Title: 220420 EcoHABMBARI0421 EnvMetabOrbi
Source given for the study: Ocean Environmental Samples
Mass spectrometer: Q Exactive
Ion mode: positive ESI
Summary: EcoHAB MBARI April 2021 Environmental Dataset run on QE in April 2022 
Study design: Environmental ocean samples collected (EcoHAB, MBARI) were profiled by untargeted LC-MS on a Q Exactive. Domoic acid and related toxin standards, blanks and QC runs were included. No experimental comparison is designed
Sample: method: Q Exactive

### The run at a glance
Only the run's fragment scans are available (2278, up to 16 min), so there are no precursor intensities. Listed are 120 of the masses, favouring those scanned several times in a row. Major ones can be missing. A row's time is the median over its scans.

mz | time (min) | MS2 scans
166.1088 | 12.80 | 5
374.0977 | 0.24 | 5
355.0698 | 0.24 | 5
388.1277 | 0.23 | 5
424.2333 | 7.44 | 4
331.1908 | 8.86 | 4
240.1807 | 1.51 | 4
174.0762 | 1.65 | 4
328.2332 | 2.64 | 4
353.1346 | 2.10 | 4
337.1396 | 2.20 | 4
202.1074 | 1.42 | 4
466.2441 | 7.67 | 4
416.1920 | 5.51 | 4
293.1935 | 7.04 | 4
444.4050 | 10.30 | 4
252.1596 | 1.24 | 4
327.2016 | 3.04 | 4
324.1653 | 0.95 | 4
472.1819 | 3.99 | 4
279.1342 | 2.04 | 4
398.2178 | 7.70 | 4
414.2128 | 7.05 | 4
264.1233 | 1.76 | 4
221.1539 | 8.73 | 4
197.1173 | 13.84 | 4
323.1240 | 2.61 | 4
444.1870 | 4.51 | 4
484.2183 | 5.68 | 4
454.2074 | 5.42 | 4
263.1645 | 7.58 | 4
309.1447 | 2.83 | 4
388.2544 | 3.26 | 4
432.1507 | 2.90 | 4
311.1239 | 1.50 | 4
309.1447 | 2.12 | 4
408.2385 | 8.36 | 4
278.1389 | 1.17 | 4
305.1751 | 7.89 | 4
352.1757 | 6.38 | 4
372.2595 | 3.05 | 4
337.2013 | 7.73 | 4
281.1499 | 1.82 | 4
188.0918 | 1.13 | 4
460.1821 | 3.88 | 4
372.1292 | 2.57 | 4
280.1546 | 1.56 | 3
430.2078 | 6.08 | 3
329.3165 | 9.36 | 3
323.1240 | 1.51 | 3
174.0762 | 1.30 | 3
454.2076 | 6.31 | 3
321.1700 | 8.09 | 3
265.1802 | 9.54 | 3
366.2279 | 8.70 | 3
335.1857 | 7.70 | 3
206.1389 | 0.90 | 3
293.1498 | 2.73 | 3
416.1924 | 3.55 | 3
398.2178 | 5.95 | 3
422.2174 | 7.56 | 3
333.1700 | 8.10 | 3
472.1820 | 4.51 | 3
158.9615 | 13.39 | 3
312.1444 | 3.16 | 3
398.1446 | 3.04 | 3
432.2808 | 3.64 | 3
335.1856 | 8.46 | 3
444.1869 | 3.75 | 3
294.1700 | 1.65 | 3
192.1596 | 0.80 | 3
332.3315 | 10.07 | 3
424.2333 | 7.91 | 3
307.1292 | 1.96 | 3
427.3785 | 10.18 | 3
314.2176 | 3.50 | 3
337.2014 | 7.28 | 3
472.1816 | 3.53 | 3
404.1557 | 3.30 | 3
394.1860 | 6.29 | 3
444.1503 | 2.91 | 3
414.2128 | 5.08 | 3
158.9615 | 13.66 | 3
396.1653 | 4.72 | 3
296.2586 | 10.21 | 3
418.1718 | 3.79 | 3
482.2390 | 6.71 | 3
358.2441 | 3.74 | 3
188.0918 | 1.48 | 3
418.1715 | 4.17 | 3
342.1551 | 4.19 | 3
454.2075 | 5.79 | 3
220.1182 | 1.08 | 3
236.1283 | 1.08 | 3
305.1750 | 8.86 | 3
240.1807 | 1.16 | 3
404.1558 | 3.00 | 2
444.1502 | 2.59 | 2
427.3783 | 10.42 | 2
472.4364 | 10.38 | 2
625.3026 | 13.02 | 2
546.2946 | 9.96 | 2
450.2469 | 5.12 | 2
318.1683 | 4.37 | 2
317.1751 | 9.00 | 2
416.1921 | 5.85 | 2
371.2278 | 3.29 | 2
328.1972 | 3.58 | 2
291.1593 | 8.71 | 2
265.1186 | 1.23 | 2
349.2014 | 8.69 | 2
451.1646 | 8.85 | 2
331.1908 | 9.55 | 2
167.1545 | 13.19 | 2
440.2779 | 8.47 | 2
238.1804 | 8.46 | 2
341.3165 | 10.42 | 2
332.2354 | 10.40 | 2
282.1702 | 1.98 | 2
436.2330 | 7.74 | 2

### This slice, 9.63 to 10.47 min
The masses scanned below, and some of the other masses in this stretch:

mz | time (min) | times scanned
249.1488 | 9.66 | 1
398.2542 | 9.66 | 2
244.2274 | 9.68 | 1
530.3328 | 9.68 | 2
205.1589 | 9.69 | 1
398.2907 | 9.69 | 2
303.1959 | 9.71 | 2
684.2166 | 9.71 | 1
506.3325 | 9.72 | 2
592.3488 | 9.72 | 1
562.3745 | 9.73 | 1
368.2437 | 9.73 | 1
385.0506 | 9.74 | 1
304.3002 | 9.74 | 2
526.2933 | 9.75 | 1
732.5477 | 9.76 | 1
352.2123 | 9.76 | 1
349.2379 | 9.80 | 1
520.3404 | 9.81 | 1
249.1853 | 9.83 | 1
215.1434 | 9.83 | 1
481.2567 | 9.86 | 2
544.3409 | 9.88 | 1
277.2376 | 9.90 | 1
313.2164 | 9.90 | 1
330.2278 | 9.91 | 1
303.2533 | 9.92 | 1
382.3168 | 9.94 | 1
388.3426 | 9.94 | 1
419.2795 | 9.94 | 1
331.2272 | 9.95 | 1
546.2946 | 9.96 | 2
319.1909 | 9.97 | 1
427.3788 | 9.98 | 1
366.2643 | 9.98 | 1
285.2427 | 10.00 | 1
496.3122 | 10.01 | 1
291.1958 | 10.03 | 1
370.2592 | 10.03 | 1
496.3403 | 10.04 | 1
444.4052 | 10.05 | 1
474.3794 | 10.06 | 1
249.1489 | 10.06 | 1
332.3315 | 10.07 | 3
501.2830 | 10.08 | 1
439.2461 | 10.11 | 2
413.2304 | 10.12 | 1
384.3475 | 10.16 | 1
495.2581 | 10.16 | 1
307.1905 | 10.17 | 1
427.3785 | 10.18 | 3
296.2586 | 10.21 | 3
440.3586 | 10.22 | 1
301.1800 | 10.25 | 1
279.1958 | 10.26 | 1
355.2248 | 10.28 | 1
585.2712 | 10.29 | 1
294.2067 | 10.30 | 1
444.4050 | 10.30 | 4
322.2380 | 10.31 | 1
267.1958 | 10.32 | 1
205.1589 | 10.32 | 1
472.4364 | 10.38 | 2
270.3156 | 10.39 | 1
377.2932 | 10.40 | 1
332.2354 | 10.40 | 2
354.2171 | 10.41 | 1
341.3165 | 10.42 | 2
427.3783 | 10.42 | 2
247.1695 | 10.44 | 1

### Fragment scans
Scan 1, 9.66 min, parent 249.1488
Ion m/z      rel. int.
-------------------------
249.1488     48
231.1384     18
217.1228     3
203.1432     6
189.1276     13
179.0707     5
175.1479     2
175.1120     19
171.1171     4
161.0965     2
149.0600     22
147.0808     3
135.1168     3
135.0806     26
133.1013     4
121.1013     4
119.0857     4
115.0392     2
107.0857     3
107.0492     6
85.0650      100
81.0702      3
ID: Assigned ions: 135.0806 C9H11O+, 85.0650 C5H9O+. The ion is C15H21O3+.

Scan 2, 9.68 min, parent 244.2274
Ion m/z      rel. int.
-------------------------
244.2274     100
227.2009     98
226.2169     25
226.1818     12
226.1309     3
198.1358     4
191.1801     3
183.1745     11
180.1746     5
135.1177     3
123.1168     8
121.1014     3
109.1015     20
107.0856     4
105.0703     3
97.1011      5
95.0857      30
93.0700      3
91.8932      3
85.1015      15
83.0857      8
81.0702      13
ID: Peaks explained: 227.2009 C14H27O2+, 226.2169 C14H28NO+, 109.1015 C8H13+, 95.0857 C7H11+, 85.1015 C6H13+, 81.0702 C6H9+. [M+H]+ of C14H29NO2; a weak lead is N-(3-hydroxypropyl)undecanamide, CCCCCCCCCCC(=O)NCCCO or something close to it. Class: Organonitrogen compounds.

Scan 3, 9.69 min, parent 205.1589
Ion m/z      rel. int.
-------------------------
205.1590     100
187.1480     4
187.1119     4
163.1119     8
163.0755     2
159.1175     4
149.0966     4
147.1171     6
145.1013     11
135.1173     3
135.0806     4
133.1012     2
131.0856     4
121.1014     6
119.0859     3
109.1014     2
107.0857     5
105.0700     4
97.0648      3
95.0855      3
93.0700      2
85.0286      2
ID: Fragments: 163.1119 C11H15O+, 147.1171 C11H15+, 145.1013 C11H13+, 135.0806 C9H11O+, 121.1014 C9H13+, 107.0857 C8H11+. The ion is C14H21O+.

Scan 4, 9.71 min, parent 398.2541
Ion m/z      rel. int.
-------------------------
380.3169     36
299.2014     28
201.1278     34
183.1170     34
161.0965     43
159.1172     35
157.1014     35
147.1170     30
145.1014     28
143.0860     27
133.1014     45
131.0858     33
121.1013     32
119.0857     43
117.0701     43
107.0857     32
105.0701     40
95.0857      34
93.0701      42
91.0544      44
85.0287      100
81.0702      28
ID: Assigned ions: 133.1014 C10H13+, 91.0544 C7H7+, 85.0287 C4H5O2+. Likely formula C21H32O6 ([M+NH4]+, ion C21H36NO6+).

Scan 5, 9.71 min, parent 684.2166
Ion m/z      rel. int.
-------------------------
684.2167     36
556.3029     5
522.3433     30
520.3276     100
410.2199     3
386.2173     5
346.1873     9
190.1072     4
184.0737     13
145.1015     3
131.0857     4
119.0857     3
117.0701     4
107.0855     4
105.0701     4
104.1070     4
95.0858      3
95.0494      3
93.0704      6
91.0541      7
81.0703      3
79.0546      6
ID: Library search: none. No confident formula. Small ions: 93.0704 C7H9+, 91.0541 C7H7+, 79.0546 C6H7+.

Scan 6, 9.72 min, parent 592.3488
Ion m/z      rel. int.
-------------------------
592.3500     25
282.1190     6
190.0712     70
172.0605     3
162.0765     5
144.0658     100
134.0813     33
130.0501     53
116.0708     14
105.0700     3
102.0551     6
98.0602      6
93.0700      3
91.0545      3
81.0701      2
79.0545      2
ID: Peaks explained: 190.0712 C7H12NO5+, 144.0658 C6H10NO3+, 134.0813 C5H12NO3+, 130.0501 C5H8NO3+, 116.0708 C5H10NO2+, 102.0551 C4H8NO2+. Precursor ion composition C32H50NO9+; no structure assigned.

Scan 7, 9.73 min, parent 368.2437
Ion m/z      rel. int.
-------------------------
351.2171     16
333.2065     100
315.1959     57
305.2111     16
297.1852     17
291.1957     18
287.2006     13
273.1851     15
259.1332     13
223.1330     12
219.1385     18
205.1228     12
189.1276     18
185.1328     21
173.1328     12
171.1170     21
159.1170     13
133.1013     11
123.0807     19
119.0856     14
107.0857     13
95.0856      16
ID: Fragments: 333.2065 C20H29O4+, 315.1959 C20H27O3+. Likely formula C20H30O5 ([M+NH4]+, ion C20H34NO5+).

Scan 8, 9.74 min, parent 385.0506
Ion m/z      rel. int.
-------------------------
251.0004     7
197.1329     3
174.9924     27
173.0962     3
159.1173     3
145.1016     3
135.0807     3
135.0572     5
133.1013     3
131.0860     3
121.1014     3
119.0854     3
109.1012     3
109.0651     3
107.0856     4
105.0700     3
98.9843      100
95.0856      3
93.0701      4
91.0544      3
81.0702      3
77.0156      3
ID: Assigned product ions: 107.0856 C8H11+, 93.0701 C7H9+. Likely formula C12H24Cl3O5P ([M+H]+, ion C12H25Cl3O5P+). Class: Organic phosphoric acids and derivatives.
Ranked candidates for C12H24Cl3O5P [M+H]+:
  CC(CCl)OCC(C)OP(=O)(OC(C)CCl)OC(C)CCl (in silico), p=0.06
  3-(3-chloropropoxy)propyl bis(3-chloropropyl) phosphate, O=P(OCCCCl)(OCCCCl)OCCCOCCCCl, p=0.04
  CC(Cl)COC(C)COP(=O)(OCC(C)Cl)OCC(C)Cl (in silico), p=0.03
  none of these, p=0.87

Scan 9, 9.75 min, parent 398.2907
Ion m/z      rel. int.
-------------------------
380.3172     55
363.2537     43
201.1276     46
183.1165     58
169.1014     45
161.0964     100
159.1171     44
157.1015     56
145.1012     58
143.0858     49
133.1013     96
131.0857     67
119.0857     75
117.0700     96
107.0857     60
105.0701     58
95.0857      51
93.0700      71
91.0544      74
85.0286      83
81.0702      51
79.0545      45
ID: Fragment formulas: 161.0964 C11H13O+, 133.1013 C10H13+, 117.0700 C9H9+. Likely formula C22H36O5 ([M+NH4]+, ion C22H40NO5+).

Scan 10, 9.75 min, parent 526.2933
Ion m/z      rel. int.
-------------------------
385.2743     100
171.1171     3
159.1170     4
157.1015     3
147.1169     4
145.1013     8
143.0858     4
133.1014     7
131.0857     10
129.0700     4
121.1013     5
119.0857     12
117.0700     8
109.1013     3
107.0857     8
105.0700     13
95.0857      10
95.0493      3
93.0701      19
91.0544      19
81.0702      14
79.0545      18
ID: Fragments: 385.2743 C25H37O3+, 93.0701 C7H9+, 91.0544 C7H7+, 79.0545 C6H7+. [M+H]+ of LPE 22:6, C27H44NO7P (rule-based lipid annotation). Double-bond position and branching are not determined.

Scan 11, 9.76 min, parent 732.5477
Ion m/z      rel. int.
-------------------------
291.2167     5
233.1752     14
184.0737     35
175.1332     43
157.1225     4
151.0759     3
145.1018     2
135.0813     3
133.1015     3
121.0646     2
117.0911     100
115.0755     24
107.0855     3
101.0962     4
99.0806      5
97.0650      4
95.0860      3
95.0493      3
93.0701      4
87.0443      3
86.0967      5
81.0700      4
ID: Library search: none. Tentative formulas, best first: C40H80NO6P2+, score 0.09. Small ions: 117.0911 C6H13O2+, 115.0755 C6H11O2+.

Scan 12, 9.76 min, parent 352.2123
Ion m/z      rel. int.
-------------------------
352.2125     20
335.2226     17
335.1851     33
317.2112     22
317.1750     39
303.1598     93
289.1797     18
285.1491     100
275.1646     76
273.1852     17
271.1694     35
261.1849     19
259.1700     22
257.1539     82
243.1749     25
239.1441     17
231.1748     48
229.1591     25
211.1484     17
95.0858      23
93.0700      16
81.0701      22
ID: Assigned ions: 303.1598 C18H23O4+, 285.1491 C18H21O3+, 275.1646 C17H23O3+, 257.1539 C17H21O2+. The ion is C19H30NO5+.

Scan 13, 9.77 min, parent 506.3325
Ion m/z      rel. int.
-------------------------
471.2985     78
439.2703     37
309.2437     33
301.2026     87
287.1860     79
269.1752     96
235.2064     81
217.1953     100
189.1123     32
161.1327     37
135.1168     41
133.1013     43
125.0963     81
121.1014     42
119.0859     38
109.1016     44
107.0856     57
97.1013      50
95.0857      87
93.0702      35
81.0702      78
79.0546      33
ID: Peaks explained: 269.1752 C15H25O4+, 217.1953 C16H25+. Likely formula C25H44O9 ([M+NH4]+, ion C25H48NO9+).

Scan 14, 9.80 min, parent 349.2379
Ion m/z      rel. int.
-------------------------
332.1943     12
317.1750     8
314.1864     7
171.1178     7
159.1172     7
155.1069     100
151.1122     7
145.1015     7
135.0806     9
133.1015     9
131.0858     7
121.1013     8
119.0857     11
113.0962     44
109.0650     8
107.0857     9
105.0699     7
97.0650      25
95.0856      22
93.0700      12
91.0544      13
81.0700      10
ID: Fragments: 155.1069 C9H15O2+, 113.0962 C7H13O+. Likely formula C21H32O4 ([M+H]+, ion C21H33O4+).

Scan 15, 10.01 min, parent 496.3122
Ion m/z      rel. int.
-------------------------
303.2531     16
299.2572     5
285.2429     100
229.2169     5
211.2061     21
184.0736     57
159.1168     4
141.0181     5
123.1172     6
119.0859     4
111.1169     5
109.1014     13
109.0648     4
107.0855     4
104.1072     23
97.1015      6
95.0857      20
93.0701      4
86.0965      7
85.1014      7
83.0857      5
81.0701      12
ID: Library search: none. No confident formula. Small ions: 109.1014 C8H13+, 104.1072 C5H14NO+, 95.0857 C7H11+, 86.0965 C5H12N+, 81.0701 C6H9+. Often a marker: 104.1072 (choline); isomers are possible.

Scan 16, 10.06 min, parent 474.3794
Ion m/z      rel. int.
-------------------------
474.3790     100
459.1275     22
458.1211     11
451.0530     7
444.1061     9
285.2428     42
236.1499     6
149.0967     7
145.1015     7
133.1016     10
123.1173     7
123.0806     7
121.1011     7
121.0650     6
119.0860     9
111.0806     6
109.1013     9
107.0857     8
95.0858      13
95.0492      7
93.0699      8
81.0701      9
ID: Best ion formula, uncertain: C26H52NO6+.

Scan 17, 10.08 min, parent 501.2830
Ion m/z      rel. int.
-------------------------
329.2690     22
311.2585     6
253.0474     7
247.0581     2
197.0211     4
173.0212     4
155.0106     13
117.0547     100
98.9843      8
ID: Fragments: 329.2690 C19H37O4+, 155.0106 C3H8O5P+, 117.0547 C5H9O3+. A weak lead: LPG 16:0;O, C22H45O10P, [M+H]+.

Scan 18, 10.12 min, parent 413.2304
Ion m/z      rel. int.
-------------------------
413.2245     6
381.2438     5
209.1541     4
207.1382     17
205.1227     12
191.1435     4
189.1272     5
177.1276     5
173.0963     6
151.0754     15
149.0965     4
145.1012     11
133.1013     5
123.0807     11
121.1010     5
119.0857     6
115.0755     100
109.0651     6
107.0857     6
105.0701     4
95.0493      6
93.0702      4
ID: Likely formula C18H37O8P ([M+H]+, ion C18H38O8P+). A better scan would help confirm this.
Ranked candidates for C18H37O8P [M+H]+:
  CCCCOCCOP(=O)(OCCOCCCC)OCC(=O)OCCCC (in silico), p=0.14
  none of these, p=0.86

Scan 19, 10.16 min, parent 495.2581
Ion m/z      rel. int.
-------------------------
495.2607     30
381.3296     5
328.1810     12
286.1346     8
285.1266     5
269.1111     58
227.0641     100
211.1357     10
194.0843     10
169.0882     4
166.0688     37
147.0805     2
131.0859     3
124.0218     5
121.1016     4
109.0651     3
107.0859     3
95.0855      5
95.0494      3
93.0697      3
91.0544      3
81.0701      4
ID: Peaks explained: 269.1111 C16H17N2S+, 227.0641 C13H11N2S+, 166.0688 C9H12NS+. Best ion formula, uncertain: C31H35N4S+.

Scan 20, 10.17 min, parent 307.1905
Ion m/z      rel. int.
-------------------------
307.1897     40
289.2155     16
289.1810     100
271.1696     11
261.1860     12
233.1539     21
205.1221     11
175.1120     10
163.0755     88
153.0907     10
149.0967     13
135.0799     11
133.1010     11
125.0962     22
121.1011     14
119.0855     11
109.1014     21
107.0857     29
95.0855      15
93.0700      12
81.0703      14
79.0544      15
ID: Assigned ions: 289.1810 C18H25O3+, 233.1539 C15H21O2+, 163.0755 C10H11O2+, 125.0962 C8H13O+, 109.1014 C8H13+, 107.0857 C8H11+. A weak lead: FA 18:5;O2, C18H26O4, [M+H]+.

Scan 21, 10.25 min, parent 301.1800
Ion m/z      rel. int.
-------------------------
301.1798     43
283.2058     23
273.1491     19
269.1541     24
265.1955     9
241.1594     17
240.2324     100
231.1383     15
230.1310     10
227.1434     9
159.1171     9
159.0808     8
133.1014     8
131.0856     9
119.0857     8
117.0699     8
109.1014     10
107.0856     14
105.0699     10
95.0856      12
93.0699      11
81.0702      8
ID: Fragments: 273.1491 C17H21O3+, 269.1541 C18H21O2+, 241.1594 C17H21O+, 231.1383 C15H19O2+, 107.0856 C8H11+, 95.0856 C7H11+. The ion is C19H25O3+.

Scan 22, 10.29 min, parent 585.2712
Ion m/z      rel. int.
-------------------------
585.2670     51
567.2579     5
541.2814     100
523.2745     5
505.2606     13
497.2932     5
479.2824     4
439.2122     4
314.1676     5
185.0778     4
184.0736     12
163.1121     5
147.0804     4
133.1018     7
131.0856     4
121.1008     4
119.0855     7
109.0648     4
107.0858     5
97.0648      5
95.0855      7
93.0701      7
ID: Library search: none. No confident formula. Precursor loses CO2 to 541.2814. Small ions: 133.1018 C10H13+, 119.0855 C9H11+, 97.0648 C6H9O+, 95.0855 C7H11+, 93.0701 C7H9+.

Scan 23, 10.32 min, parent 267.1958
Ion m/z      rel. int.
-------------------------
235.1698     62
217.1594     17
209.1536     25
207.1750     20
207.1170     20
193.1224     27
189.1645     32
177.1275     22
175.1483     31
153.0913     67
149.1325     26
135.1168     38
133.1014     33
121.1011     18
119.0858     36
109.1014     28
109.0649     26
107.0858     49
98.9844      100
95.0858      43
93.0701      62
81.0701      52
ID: Fragments: 235.1698 C15H23O2+, 153.0913 C9H13O2+, 93.0701 C7H9+. The ion is C16H27O3+.
Ranked candidates for C16H26O3 [M+H]+:
  COC(=O)C=C(C)CCC=C(C)CCC1OC1(C)C, p=0.15
  none of these, p=0.85

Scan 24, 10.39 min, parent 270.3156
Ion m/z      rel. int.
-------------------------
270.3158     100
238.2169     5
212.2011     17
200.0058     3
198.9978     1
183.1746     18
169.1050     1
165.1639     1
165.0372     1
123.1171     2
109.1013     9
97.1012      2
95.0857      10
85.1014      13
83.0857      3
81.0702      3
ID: Best ion formula, uncertain: C18H40N+. This spectrum alone may not be enough to confirm it.

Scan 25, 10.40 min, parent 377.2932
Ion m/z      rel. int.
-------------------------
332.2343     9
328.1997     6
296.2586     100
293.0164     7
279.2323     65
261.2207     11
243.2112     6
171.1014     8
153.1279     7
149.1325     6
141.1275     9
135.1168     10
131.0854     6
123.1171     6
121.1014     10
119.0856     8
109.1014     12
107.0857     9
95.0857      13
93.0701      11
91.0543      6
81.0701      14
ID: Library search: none. No confident formula. Small ions: 121.1014 C9H13+, 109.1014 C8H13+, 95.0857 C7H11+, 93.0701 C7H9+, 81.0701 C6H9+.

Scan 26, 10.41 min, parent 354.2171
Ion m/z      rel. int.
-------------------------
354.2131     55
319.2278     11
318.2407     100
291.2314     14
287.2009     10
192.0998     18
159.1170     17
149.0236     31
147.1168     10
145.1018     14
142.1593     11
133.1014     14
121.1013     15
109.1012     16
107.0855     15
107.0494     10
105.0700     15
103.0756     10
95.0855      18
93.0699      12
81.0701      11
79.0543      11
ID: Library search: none. No confident formula. Precursor loses HCl to 318.2407. Small ions: 159.1170 C12H15+, 121.1013 C9H13+, 109.1012 C8H13+, 107.0855 C8H11+, 95.0855 C7H11+.

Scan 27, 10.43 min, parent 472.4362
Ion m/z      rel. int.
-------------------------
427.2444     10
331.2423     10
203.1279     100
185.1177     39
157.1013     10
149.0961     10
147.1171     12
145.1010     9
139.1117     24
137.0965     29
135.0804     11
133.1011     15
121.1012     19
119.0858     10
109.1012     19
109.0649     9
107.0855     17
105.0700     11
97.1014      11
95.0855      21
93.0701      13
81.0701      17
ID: Fragments: 203.1279 C10H19O4+, 185.1177 C10H17O3+, 137.0965 C9H13O+. Best ion formula, uncertain: C28H58NO4+.

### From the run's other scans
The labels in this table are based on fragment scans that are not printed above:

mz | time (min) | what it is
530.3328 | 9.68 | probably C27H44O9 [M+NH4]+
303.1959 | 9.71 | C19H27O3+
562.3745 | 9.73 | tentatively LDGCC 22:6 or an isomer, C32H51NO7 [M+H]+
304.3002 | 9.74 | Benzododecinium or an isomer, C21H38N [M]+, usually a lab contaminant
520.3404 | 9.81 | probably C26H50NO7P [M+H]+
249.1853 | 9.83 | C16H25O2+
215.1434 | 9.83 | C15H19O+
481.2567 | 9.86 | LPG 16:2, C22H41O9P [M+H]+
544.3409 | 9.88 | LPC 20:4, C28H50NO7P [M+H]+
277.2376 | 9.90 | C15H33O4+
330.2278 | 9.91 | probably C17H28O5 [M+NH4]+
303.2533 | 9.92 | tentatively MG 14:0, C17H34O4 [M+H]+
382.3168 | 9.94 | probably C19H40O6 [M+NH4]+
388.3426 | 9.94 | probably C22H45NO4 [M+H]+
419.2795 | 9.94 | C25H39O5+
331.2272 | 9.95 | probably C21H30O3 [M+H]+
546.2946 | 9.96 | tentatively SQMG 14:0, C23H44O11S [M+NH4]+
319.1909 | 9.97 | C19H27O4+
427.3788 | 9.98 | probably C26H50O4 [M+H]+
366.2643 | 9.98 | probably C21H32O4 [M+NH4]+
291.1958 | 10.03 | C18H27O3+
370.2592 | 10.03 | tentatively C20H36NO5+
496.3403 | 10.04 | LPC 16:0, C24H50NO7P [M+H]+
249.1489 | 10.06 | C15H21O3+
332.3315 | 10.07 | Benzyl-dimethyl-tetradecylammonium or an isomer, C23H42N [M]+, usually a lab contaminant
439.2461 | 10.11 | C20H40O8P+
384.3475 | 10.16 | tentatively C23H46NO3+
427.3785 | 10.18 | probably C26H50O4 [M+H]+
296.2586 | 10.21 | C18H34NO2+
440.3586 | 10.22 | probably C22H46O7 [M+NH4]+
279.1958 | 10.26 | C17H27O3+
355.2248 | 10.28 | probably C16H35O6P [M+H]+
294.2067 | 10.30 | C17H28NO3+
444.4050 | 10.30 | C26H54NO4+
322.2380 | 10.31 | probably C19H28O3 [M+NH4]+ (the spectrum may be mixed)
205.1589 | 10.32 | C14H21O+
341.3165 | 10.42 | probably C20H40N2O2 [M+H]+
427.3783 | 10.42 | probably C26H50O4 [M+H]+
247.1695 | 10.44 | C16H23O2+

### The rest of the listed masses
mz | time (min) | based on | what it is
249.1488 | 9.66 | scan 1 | C15H21O3+
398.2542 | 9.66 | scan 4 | probably C21H32O6 [M+NH4]+
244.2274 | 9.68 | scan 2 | tentatively N-(3-hydroxypropyl)undecanamide or an isomer, C14H29NO2 [M+H]+
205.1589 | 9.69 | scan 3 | C14H21O+
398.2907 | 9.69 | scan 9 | probably C22H36O5 [M+NH4]+
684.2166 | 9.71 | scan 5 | not assigned
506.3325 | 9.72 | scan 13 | probably C25H44O9 [M+NH4]+
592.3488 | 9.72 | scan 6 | C32H50NO9+
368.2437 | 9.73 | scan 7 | probably C20H30O5 [M+NH4]+
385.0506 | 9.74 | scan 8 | probably C12H24Cl3O5P [M+H]+
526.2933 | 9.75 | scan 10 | LPE 22:6, C27H44NO7P [M+H]+
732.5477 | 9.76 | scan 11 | not assigned
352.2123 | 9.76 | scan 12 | C19H30NO5+
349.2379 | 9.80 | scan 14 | probably C21H32O4 [M+H]+
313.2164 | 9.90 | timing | probably [M+H-H2O]+ of the molecule that gives 331.2272 (C21H30O3)
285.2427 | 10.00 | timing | probably [M+H-H2O]+ of the molecule that gives 303.2533 (tentatively MG 14:0)
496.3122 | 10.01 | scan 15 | not assigned
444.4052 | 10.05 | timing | probably [M+NH4]+ of the molecule that gives 427.3788 (C26H50O4)
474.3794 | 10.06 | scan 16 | tentatively C26H52NO6+
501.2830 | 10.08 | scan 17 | tentatively LPG 16:0;O, C22H45O10P [M+H]+
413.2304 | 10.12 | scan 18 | probably C18H37O8P [M+H]+
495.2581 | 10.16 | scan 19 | tentatively C31H35N4S+
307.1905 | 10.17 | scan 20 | tentatively FA 18:5;O2, C18H26O4 [M+H]+
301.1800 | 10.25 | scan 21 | C19H25O3+
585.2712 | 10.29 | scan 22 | not assigned
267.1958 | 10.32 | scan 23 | C16H27O3+
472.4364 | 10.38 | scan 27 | tentatively C28H58NO4+
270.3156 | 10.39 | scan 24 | tentatively C18H40N+
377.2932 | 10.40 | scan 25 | not assigned
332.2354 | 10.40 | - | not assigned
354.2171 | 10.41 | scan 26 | not assigned

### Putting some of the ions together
- At 9.92 min, 2 masses probably come from one molecule, tentatively MG 14:0 (C17H34O4): 303.2533 [M+H]+ and 285.2427 [M+H-H2O]+.
- At 9.95 min, 2 masses probably come from one molecule, C21H30O3: 331.2272 [M+H]+ and 313.2164 [M+H-H2O]+.
- At 9.98 min, 2 masses probably come from one molecule, C26H50O4: 427.3788 [M+H]+ and 444.4052 [M+NH4]+.